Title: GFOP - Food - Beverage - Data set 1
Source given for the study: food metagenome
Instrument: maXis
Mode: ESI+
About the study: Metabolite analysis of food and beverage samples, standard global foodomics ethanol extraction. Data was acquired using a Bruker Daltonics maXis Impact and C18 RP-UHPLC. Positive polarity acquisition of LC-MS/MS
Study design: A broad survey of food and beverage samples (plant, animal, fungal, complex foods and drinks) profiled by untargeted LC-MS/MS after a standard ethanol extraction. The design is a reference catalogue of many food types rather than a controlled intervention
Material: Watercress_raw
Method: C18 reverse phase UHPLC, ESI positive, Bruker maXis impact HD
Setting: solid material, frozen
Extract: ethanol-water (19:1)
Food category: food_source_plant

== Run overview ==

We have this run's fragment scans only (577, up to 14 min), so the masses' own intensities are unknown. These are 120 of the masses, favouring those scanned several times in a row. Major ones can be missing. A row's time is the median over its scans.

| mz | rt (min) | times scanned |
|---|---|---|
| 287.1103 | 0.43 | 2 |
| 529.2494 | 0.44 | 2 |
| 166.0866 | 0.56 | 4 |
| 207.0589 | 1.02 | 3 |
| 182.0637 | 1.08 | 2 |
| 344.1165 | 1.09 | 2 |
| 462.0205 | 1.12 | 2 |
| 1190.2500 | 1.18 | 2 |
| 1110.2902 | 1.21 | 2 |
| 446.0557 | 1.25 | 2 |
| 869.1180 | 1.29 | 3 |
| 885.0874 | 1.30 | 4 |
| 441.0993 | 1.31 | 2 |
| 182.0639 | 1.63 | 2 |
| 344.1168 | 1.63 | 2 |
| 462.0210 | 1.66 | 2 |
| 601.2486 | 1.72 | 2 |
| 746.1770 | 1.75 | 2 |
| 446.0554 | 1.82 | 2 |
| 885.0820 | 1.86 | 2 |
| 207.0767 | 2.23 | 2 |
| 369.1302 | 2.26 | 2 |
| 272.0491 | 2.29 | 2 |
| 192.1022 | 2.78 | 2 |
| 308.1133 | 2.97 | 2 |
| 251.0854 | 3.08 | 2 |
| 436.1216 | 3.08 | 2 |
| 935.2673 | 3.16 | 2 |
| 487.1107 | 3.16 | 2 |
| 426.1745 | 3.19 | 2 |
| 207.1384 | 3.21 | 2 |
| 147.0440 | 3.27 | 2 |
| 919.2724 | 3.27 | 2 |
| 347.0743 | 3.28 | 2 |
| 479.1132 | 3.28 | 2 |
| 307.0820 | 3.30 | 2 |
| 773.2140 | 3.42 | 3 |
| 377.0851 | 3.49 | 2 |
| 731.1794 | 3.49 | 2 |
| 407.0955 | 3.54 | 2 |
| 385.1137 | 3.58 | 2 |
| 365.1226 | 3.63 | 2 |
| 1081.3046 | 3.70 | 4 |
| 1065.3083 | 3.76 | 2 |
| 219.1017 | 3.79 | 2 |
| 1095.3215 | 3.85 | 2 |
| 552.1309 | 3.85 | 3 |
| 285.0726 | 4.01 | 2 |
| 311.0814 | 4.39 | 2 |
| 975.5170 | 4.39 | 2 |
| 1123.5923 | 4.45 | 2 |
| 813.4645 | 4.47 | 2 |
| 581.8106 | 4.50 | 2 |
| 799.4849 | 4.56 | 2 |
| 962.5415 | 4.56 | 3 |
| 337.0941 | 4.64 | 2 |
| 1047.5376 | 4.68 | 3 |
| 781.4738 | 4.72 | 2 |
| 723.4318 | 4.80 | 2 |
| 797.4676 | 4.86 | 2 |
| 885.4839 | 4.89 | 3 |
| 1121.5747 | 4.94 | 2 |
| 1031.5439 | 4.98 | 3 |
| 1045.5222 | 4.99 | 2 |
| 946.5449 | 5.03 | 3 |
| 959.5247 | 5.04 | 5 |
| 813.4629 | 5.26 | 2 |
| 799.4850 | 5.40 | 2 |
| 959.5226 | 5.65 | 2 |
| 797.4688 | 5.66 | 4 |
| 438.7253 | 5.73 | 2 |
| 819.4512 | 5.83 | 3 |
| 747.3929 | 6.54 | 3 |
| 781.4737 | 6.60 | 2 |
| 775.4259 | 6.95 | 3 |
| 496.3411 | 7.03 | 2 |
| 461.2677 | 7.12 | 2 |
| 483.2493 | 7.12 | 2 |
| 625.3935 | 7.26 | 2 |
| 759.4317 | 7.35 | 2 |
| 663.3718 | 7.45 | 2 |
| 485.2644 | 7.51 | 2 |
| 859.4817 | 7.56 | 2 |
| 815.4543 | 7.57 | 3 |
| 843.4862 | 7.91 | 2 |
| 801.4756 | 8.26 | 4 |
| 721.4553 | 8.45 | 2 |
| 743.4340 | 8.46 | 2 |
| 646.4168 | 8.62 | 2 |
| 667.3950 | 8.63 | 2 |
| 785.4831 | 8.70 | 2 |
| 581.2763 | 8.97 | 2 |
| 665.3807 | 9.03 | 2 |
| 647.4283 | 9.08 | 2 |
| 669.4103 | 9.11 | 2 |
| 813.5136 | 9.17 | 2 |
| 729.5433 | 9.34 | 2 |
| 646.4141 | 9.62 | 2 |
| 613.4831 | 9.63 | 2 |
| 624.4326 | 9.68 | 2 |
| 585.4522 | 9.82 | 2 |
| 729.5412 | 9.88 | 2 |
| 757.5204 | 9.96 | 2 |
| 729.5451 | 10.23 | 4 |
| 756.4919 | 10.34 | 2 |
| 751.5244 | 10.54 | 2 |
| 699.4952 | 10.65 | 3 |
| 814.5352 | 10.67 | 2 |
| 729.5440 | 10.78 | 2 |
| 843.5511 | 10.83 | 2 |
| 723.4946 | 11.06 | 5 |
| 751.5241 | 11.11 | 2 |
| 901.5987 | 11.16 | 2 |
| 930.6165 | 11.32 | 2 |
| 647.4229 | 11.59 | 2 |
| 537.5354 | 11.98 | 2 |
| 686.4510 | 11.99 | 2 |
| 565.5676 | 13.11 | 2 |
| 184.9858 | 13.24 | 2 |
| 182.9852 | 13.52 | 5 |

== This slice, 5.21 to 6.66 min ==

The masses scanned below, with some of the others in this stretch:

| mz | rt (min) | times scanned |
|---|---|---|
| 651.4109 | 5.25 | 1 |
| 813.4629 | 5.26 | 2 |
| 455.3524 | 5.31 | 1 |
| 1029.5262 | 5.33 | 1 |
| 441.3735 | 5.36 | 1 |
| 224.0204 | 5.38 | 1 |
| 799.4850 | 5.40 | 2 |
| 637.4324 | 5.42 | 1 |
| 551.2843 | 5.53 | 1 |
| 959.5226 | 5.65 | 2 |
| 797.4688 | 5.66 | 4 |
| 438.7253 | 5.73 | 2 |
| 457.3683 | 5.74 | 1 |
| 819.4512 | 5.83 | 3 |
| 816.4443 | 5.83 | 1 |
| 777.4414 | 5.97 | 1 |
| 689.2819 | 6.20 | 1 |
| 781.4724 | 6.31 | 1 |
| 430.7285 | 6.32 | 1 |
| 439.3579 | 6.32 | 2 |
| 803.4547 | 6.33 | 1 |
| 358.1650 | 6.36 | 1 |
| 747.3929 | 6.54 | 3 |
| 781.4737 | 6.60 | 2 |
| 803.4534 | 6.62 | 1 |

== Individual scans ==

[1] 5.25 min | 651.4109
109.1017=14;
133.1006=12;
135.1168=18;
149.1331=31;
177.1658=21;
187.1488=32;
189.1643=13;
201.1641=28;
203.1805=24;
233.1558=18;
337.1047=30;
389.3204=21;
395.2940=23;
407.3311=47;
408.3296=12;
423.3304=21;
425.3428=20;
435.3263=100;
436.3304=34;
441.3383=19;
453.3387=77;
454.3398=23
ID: Ion C36H59O10+, likely [M+H]+ of C36H58O10; structure open.

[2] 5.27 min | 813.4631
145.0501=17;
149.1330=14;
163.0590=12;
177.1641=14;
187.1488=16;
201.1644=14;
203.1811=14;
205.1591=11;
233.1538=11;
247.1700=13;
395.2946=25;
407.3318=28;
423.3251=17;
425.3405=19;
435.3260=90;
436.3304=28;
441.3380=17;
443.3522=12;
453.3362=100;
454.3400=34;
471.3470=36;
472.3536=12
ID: [M+H]+ of C42H68O15; probably 3-Glu-28-Glu-Bayogenin (NMR), CC1(C)CCC2(C(=O)OC3OC(CO)C(O)C(O)C3O)CCC3(C)C(=CCC4C5(C)CC(O)C(OC6OC(CO)C(O)C(O)C6O)C(C)(CO)C5CCC43C)C2C1 or a near isomer.
Annotated peaks:
  m/z 145.0501 C6H9O4+
  m/z 149.1330 C11H17+
  m/z 177.1641 C13H21+
  m/z 187.1488 C14H19+
  m/z 201.1644 C15H21+
  m/z 205.1591 C14H21O+
  m/z 233.1538 C15H21O2+
  m/z 247.1700 C16H23O2+
  m/z 395.2946 C27H39O2+
  m/z 407.3318 C29H43O+
  m/z 423.3251 C29H43O2+
  m/z 425.3405 C29H45O2+
  m/z 435.3260 C30H43O2+
  m/z 441.3380 C29H45O3+
  m/z 443.3522 C29H47O3+
  m/z 453.3362 C30H45O3+
  m/z 471.3470 C30H47O4+
  m/z 472.3536 C30H48O4+•

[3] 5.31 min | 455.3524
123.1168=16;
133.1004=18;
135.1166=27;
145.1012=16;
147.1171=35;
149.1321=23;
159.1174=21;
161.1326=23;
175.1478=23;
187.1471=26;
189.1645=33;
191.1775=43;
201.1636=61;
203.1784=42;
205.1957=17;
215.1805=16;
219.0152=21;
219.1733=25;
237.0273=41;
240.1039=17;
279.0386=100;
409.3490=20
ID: Ion C30H47O3+, likely [M+H]+ of C30H46O3; structure open.

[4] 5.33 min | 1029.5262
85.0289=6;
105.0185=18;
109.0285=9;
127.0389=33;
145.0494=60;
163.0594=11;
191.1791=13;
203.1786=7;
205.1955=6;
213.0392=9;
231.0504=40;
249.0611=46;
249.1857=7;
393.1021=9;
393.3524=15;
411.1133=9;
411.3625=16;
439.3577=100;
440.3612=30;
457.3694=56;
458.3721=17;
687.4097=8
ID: Ion formula probably C51H81O21+.
Annotated peaks:
  m/z 85.0289 C4H5O2+
  m/z 105.0185 C3H5O4+
  m/z 109.0285 C6H5O2+
  m/z 127.0389 C6H7O3+
  m/z 145.0494 C6H9O4+
  m/z 163.0594 C6H11O5+
  m/z 191.1791 C14H23+
  m/z 205.1955 C15H25+
  m/z 213.0392 C9H9O6+
  m/z 231.0504 C9H11O7+
  m/z 249.0611 C9H13O8+
  m/z 249.1857 C16H25O2+
  m/z 393.1021 C15H21O12+
  m/z 393.3524 C29H45+
  m/z 411.1133 C15H23O13+
  m/z 411.3625 C29H47O+
  m/z 439.3577 C30H47O2+
  m/z 457.3694 C30H49O3+
  m/z 687.4097 C39H59O10+

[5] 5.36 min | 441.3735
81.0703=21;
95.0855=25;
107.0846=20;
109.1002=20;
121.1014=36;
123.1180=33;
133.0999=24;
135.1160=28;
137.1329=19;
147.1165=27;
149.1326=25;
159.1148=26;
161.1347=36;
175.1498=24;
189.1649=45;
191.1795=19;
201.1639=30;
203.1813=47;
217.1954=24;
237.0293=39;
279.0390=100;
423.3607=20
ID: Ion formula probably C30H49O2+. May be an in-source fragment.

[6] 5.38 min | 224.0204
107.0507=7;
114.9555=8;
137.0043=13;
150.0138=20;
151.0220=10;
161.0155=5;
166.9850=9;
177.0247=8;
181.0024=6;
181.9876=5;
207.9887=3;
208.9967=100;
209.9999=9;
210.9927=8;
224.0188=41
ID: Ion C10H10NOS2+, likely [M+H]+ of C10H9NOS2; structure open.
Ranked candidates for C10H9NOS2 [M+H]+:
  4-(2-methylsulfanyl-1,3-thiazol-5-yl)phenol, CSc1ncc(-c2ccc(O)cc2)s1, p=29%
  4-(2-methylsulfanyl-1,3-thiazol-4-yl)phenol, CSc1nc(-c2ccc(O)cc2)cs1, p=23%
  3-(2-methylsulfanyl-1,3-thiazol-5-yl)phenol, CSc1ncc(-c2cccc(O)c2)s1, p=6%
  not listed, p=42%
Annotated peaks:
  m/z 150.0138 C8H6OS+•
  m/z 151.0220 C8H7OS+ (C2H3NS lost)
  m/z 208.9967 C9H7NOS2+•
  m/z 224.0188 C10H10NOS2+ precursor

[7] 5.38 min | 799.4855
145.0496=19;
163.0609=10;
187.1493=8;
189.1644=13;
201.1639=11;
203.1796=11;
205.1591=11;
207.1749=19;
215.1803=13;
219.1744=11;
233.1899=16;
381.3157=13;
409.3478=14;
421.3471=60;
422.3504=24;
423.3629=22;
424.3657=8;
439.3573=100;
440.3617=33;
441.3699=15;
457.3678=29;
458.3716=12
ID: Ion C42H71O14+, likely [M+H]+ of C42H70O14; structure open.
Annotated peaks:
  m/z 145.0496 C6H9O4+
  m/z 163.0609 C6H11O5+
  m/z 189.1644 C14H21+
  m/z 201.1639 C15H21+
  m/z 203.1796 C15H23+
  m/z 205.1591 C14H21O+
  m/z 207.1749 C14H23O+
  m/z 215.1803 C16H23+
  m/z 219.1744 C15H23O+
  m/z 233.1899 C16H25O+
  m/z 381.3157 C27H41O+
  m/z 409.3478 C29H45O+
  m/z 421.3471 C30H45O+
  m/z 423.3629 C30H47O+
  m/z 439.3573 C30H47O2+
  m/z 457.3678 C30H49O3+

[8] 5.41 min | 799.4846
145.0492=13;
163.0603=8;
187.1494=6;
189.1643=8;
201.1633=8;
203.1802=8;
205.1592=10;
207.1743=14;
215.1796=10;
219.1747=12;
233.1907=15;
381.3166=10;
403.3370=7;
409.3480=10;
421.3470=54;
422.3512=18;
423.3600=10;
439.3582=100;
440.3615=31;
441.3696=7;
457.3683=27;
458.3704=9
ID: Ion C42H71O14+, likely [M+H]+ of C42H70O14; structure open.
Annotated peaks:
  m/z 145.0492 C6H9O4+
  m/z 163.0603 C6H11O5+
  m/z 189.1643 C14H21+
  m/z 201.1633 C15H21+
  m/z 203.1802 C15H23+
  m/z 205.1592 C14H21O+
  m/z 207.1743 C14H23O+
  m/z 215.1796 C16H23+
  m/z 219.1747 C15H23O+
  m/z 233.1907 C16H25O+
  m/z 381.3166 C27H41O+
  m/z 403.3370 C30H43+
  m/z 409.3480 C29H45O+
  m/z 421.3470 C30H45O+
  m/z 439.3582 C30H47O2+
  m/z 457.3683 C30H49O3+

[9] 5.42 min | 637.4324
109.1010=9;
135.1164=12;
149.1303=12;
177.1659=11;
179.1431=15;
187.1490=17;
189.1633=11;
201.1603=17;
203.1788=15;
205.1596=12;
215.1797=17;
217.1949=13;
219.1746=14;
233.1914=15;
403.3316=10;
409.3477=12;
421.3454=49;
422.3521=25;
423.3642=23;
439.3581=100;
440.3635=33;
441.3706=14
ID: Ion C36H61O9+, likely [M+H]+ of C36H60O9; structure open. Likely class: Prenol lipids.
Annotated peaks:
  m/z 109.1010 C8H13+
  m/z 135.1164 C10H15+
  m/z 179.1431 C12H19O+
  m/z 187.1490 C14H19+
  m/z 189.1633 C14H21+
  m/z 203.1788 C15H23+
  m/z 205.1596 C14H21O+
  m/z 215.1797 C16H23+
  m/z 217.1949 C16H25+
  m/z 219.1746 C15H23O+
  m/z 409.3477 C29H45O+
  m/z 439.3581 C30H47O2+ (C6H14O7 lost)

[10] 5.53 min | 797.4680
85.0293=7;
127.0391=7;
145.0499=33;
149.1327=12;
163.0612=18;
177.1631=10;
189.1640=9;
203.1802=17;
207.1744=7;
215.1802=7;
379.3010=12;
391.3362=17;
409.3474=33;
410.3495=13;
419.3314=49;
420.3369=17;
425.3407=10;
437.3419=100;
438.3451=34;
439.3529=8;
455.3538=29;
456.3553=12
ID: Ion C42H69O14+, likely [M+H]+ of C42H68O14; structure open.
Annotated peaks:
  m/z 85.0293 C4H5O2+
  m/z 127.0391 C6H7O3+
  m/z 145.0499 C6H9O4+
  m/z 149.1327 C11H17+
  m/z 163.0612 C6H11O5+
  m/z 177.1631 C13H21+
  m/z 189.1640 C14H21+
  m/z 203.1802 C15H23+
  m/z 207.1744 C14H23O+
  m/z 215.1802 C16H23+
  m/z 379.3010 C27H39O+
  m/z 391.3362 C29H43+
  m/z 409.3474 C29H45O+
  m/z 419.3314 C30H43O+
  m/z 425.3407 C29H45O2+
  m/z 437.3419 C30H45O2+
  m/z 455.3538 C30H47O3+

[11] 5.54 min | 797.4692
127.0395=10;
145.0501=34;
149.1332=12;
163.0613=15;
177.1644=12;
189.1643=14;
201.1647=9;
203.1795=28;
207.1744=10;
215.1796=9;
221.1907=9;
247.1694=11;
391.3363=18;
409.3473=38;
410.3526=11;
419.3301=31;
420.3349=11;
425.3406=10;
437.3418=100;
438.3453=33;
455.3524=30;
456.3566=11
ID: Ion C42H69O14+, likely [M+H]+ of C42H68O14; structure open.
Annotated peaks:
  m/z 127.0395 C6H7O3+
  m/z 145.0501 C6H9O4+
  m/z 149.1332 C11H17+
  m/z 177.1644 C13H21+
  m/z 189.1643 C14H21+
  m/z 201.1647 C15H21+
  m/z 203.1795 C15H23+
  m/z 207.1744 C14H23O+
  m/z 215.1796 C16H23+
  m/z 221.1907 C15H25O+
  m/z 247.1694 C16H23O2+
  m/z 391.3363 C29H43+
  m/z 409.3473 C29H45O+
  m/z 419.3301 C30H43O+
  m/z 425.3406 C29H45O2+
  m/z 437.3418 C30H45O2+
  m/z 455.3524 C30H47O3+

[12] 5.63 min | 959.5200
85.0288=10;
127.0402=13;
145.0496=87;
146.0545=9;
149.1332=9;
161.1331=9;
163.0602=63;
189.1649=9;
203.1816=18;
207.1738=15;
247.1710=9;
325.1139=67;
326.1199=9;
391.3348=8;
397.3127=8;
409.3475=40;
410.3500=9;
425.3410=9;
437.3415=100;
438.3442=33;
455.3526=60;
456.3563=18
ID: 3-Glu(1-2)Glu-28-Glu Hederagenin (NMR), CC1(C)CCC2(C(=O)OC3OC(CO)C(O)C(O)C3O)CCC3(C)C(=CCC4C5(C)CCC(OC6OC(CO)C(O)C(O)C6OC6OC(CO)C(O)C(O)C6O)C(C)(CO)C5CCC43C)C2C1 or a close isomer (C48H78O19, [M+H]+). Likely class: Prenol lipids.
Annotated peaks:
  m/z 85.0288 C4H5O2+
  m/z 145.0496 C6H9O4+
  m/z 149.1332 C11H17+
  m/z 161.1331 C12H17+
  m/z 163.0602 C6H11O5+
  m/z 189.1649 C14H21+
  m/z 207.1738 C14H23O+
  m/z 325.1139 C12H21O10+
  m/z 409.3475 C29H45O+
  m/z 425.3410 C29H45O2+
  m/z 437.3415 C30H45O2+
  m/z 455.3526 C30H47O3+

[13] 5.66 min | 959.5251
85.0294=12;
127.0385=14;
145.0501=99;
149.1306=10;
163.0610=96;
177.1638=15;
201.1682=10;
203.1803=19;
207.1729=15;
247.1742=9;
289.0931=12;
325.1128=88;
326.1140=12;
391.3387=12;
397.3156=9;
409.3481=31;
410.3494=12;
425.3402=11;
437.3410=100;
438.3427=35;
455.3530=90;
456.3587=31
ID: 3-Glu(1-2)Glu-28-Glu Hederagenin (NMR), CC1(C)CCC2(C(=O)OC3OC(CO)C(O)C(O)C3O)CCC3(C)C(=CCC4C5(C)CCC(OC6OC(CO)C(O)C(O)C6OC6OC(CO)C(O)C(O)C6O)C(C)(CO)C5CCC43C)C2C1 or a close isomer (C48H78O19, [M+H]+).
Annotated peaks:
  m/z 85.0294 C4H5O2+
  m/z 127.0385 C6H7O3+
  m/z 145.0501 C6H9O4+
  m/z 163.0610 C6H11O5+
  m/z 177.1638 C13H21+
  m/z 203.1803 C15H23+
  m/z 289.0931 C12H17O8+
  m/z 325.1128 C12H21O10+
  m/z 409.3481 C29H45O+
  m/z 437.3410 C30H45O2+
  m/z 455.3530 C30H47O3+

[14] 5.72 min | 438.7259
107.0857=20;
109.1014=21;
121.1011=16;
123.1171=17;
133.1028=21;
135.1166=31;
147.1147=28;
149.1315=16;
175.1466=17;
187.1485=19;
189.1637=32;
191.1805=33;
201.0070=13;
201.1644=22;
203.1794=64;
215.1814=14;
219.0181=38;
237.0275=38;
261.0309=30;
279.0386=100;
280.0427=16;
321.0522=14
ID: Low-mass fragments fit 135.1166 C10H15+, 123.1171 C9H15+, 121.1011 C9H13+, 109.1014 C8H13+, 107.0857 C8H11+.

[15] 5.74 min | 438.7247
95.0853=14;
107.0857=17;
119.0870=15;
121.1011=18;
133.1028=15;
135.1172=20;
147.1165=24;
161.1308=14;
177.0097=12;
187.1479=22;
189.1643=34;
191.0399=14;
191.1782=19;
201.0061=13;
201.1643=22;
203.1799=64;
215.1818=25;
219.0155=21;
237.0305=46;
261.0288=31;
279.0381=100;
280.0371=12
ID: Low-mass fragments fit 147.1165 C11H15+, 135.1172 C10H15+, 121.1011 C9H13+, 107.0857 C8H11+, 95.0853 C7H11+.

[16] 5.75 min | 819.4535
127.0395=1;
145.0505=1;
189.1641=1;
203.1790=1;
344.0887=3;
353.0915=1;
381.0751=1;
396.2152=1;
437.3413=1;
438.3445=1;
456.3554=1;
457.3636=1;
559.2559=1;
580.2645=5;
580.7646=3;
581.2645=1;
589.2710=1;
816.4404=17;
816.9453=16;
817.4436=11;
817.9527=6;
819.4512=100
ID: Ion C42H68NaO14+, likely [M+Na]+ of C42H68O14; structure open.

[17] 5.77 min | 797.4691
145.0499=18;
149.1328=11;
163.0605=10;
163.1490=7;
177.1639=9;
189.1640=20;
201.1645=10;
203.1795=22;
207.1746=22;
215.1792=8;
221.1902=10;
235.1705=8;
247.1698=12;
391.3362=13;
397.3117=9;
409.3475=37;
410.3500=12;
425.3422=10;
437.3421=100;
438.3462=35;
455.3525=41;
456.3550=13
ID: Ion C42H69O14+, likely [M+H]+ of C42H68O14; structure open.
Annotated peaks:
  m/z 145.0499 C6H9O4+
  m/z 149.1328 C11H17+
  m/z 163.0605 C6H11O5+
  m/z 163.1490 C12H19+
  m/z 177.1639 C13H21+
  m/z 189.1640 C14H21+
  m/z 201.1645 C15H21+
  m/z 203.1795 C15H23+
  m/z 207.1746 C14H23O+
  m/z 215.1792 C16H23+
  m/z 221.1902 C15H25O+
  m/z 247.1698 C16H23O2+
  m/z 391.3362 C29H43+
  m/z 397.3117 C27H41O2+
  m/z 409.3475 C29H45O+
  m/z 425.3422 C29H45O2+
  m/z 437.3421 C30H45O2+
  m/z 455.3525 C30H47O3+

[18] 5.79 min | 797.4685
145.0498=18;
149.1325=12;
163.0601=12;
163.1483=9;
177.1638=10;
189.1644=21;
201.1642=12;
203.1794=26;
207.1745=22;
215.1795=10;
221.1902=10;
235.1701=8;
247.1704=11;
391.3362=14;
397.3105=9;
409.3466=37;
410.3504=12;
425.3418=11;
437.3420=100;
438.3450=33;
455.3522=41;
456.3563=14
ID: Ion C42H69O14+, likely [M+H]+ of C42H68O14; structure open. Likely class: Prenol lipids.
Annotated peaks:
  m/z 145.0498 C6H9O4+
  m/z 149.1325 C11H17+
  m/z 163.0601 C6H11O5+
  m/z 163.1483 C12H19+
  m/z 177.1638 C13H21+
  m/z 189.1644 C14H21+
  m/z 201.1642 C15H21+
  m/z 203.1794 C15H23+
  m/z 207.1745 C14H23O+
  m/z 215.1795 C16H23+
  m/z 221.1902 C15H25O+
  m/z 235.1701 C15H23O2+
  m/z 247.1704 C16H23O2+
  m/z 391.3362 C29H43+
  m/z 397.3105 C27H41O2+
  m/z 409.3466 C29H45O+
  m/z 425.3418 C29H45O2+
  m/z 437.3420 C30H45O2+
  m/z 455.3522 C30H47O3+

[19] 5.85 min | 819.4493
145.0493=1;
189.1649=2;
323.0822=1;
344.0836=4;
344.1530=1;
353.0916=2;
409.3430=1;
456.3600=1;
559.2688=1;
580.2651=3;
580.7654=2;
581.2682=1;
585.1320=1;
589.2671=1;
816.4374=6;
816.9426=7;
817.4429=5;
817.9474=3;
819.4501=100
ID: Ion C42H68NaO14+, likely [M+Na]+ of C42H68O14; structure open.

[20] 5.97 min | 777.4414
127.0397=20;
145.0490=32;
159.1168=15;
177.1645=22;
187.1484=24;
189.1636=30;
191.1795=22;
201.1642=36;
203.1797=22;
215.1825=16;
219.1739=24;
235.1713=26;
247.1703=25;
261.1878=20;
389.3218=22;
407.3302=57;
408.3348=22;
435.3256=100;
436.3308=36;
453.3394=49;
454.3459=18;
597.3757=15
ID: Mass differences fit C6H12O6 to 597.3757. Low-mass fragments fit 159.1168 C12H15+.

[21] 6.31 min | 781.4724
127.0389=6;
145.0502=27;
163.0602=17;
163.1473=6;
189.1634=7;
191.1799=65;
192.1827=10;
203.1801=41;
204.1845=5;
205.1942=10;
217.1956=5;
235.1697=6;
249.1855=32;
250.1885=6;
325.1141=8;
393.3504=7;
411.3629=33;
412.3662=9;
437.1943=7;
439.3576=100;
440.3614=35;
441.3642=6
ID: Ion C42H69O13+, likely [M+H]+ of C42H68O13; structure open. Likely class: Prenol lipids.
Annotated peaks:
  m/z 127.0389 C6H7O3+
  m/z 145.0502 C6H9O4+
  m/z 163.0602 C6H11O5+
  m/z 163.1473 C12H19+
  m/z 189.1634 C14H21+
  m/z 191.1799 C14H23+
  m/z 203.1801 C15H23+
  m/z 217.1956 C16H25+
  m/z 235.1697 C15H23O2+
  m/z 249.1855 C16H25O2+
  m/z 325.1141 C12H21O10+
  m/z 411.3629 C29H47O+
  m/z 439.3576 C30H47O2+

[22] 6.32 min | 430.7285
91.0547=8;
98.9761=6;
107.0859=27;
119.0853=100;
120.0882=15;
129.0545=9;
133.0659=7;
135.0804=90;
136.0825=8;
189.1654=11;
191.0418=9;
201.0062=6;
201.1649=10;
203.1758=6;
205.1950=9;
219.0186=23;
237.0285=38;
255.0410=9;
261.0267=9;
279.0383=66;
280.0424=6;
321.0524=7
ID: Low-mass fragments fit 135.0804 C9H11O+, 129.0545 C6H9O3+, 119.0853 C9H11+, 107.0859 C8H11+, 91.0547 C7H7+.

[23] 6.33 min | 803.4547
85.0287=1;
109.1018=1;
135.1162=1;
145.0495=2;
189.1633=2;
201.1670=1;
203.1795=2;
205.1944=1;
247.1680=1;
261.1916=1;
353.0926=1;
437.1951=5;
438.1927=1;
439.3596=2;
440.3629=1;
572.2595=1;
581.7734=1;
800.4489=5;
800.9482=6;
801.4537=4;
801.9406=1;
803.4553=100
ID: Comes out with scan 21, and the two masses fit one molecule, C42H68O13, as [M+H]+ there and [M+Na]+ here. That would make the ion C42H68NaO13+.

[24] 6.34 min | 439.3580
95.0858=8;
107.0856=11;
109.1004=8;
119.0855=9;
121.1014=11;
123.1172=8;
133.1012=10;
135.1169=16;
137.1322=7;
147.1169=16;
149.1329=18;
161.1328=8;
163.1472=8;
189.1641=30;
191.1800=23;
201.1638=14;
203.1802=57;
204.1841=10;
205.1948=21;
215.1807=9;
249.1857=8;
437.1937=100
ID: Ion C30H47O2+, likely [M+H]+ of C30H46O2; structure open. Likely class: Prenol lipids.
Annotated peaks:
  m/z 95.0858 C7H11+
  m/z 107.0856 C8H11+
  m/z 109.1004 C8H13+
  m/z 119.0855 C9H11+
  m/z 121.1014 C9H13+
  m/z 123.1172 C9H15+
  m/z 133.1012 C10H13+
  m/z 135.1169 C10H15+
  m/z 137.1322 C10H17+
  m/z 147.1169 C11H15+
  m/z 149.1329 C11H17+
  m/z 161.1328 C12H17+
  m/z 189.1641 C14H21+
  m/z 191.1800 C14H23+
  m/z 201.1638 C15H21+
  m/z 203.1802 C15H23+
  m/z 205.1948 C15H25+
  m/z 249.1857 C16H25O2+ (C14H22 lost)

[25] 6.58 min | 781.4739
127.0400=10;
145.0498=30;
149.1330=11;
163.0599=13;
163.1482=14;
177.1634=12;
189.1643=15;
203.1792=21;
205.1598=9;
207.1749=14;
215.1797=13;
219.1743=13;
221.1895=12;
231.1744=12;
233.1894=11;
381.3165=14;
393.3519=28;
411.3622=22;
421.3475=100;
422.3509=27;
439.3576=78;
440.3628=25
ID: Level 3: related to the [M+H]+ ion of (3beta,5xi,9xi)-3-{[2-O-(beta-D-Glucopyranosyl)-beta-D-glucopyranosyl]oxy}-23-hydroxyolean-12-en-28-oic acid, CC1(C)CCC2(C(=O)O)CCC3(C)C(=CCC4C5(C)CCC(OC6OC(CO)C(O)C(O)C6OC6OC(CO)C(O)C(O)C6O)C(C)(CO)C5CCC43C)C2C1, with -O (-15.9949 Da). So [M+H]+ of C42H68O13. Likely change: one oxygen fewer (a deoxy form). The formula is firmer than the structure.
Annotated peaks:
  m/z 127.0400 C6H7O3+
  m/z 145.0498 C6H9O4+
  m/z 149.1330 C11H17+
  m/z 163.0599 C6H11O5+
  m/z 163.1482 C12H19+
  m/z 177.1634 C13H21+
  m/z 189.1643 C14H21+
  m/z 203.1792 C15H23+
  m/z 207.1749 C14H23O+
  m/z 215.1797 C16H23+
  m/z 219.1743 C15H23O+
  m/z 221.1895 C15H25O+
  m/z 231.1744 C16H23O+
  m/z 233.1894 C16H25O+
  m/z 381.3165 C27H41O+
  m/z 393.3519 C29H45+
  m/z 421.3475 C30H45O+
  m/z 439.3576 C30H47O2+

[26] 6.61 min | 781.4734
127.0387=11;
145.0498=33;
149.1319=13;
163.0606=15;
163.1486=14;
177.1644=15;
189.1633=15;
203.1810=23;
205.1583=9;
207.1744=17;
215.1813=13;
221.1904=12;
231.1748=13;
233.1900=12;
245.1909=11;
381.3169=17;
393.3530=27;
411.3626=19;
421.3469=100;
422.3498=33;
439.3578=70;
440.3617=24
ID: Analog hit: (3beta,5xi,9xi)-3-{[2-O-(beta-D-Glucopyranosyl)-beta-D-glucopyranosyl]oxy}-23-hydroxyolean-12-en-28-oic acid | CC1(C)CCC2(C(=O)O)CCC3(C)C(=CCC4C5(C)CCC(OC6OC(CO)C(O)C(O)C6OC6OC(CO)C(O)C(O)C6O)C(C)(CO)C5CCC43C)C2C1 | [M+H]+ | delta -15.9949 | -O. So [M+H]+ of C42H68O13. Likely change: one oxygen fewer (a deoxy form). The scaffold is a hypothesis.
Annotated peaks:
  m/z 127.0387 C6H7O3+
  m/z 145.0498 C6H9O4+
  m/z 149.1319 C11H17+
  m/z 163.0606 C6H11O5+
  m/z 163.1486 C12H19+
  m/z 177.1644 C13H21+
  m/z 189.1633 C14H21+
  m/z 207.1744 C14H23O+
  m/z 221.1904 C15H25O+
  m/z 231.1748 C16H23O+
  m/z 233.1900 C16H25O+
  m/z 245.1909 C17H25O+
  m/z 381.3169 C27H41O+
  m/z 393.3530 C29H45+
  m/z 421.3469 C30H45O+
  m/z 439.3578 C30H47O2+

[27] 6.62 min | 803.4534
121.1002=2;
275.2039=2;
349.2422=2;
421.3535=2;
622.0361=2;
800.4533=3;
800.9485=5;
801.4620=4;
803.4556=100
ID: Appears at about the same time as scan 25, and together they fit one molecule, C42H68O13, as [M+H]+ there and [M+Na]+ here. The ion is then C42H68NaO13+.

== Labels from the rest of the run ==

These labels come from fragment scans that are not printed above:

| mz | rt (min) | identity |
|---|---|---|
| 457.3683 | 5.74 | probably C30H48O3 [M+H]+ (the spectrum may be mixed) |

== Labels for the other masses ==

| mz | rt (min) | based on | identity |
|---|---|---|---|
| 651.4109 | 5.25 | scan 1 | probably C36H58O10 [M+H]+ |
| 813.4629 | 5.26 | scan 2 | likely 3-Glu-28-Glu-Bayogenin (NMR) or an isomer, C42H68O15 [M+H]+ |
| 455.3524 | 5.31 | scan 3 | probably C30H46O3 [M+H]+ |
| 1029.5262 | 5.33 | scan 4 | tentatively C51H81O21+ |
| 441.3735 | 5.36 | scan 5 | tentatively C30H49O2+ |
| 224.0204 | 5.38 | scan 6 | probably C10H9NOS2 [M+H]+ |
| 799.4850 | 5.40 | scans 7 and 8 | probably C42H70O14 [M+H]+ |
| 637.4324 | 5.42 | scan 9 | probably C36H60O9 [M+H]+ |
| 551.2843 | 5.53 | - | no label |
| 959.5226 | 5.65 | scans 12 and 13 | 3-Glu(1-2)Glu-28-Glu Hederagenin (NMR) or an isomer, C48H78O19 [M+H]+ |
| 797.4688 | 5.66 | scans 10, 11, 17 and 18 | probably C42H68O14 [M+H]+ |
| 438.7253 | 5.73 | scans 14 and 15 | no label |
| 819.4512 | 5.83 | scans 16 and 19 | probably C42H68O14 [M+Na]+ |
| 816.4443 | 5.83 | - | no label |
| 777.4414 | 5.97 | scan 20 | no label |
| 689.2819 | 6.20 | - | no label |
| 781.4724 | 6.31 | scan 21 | probably C42H68O13 [M+H]+ |
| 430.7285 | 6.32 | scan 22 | no label |
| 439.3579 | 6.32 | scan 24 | probably C30H46O2 [M+H]+ |
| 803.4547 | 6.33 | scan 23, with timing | probably [M+Na]+ of the molecule that gives 781.4724 (C42H68O13) |
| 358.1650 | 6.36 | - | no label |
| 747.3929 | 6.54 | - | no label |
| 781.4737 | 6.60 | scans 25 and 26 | probably C42H68O13 [M+H]+ |
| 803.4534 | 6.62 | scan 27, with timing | probably [M+Na]+ of the molecule that gives 781.4737 (C42H68O13) |

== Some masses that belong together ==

- At 6.31 min, 2 masses probably come from one molecule, C42H68O13: 781.4724 [M+H]+ and 803.4547 [M+Na]+.
- At 6.60 min, 2 masses probably come from one molecule, C42H68O13: 781.4737 [M+H]+ and 803.4534 [M+Na]+.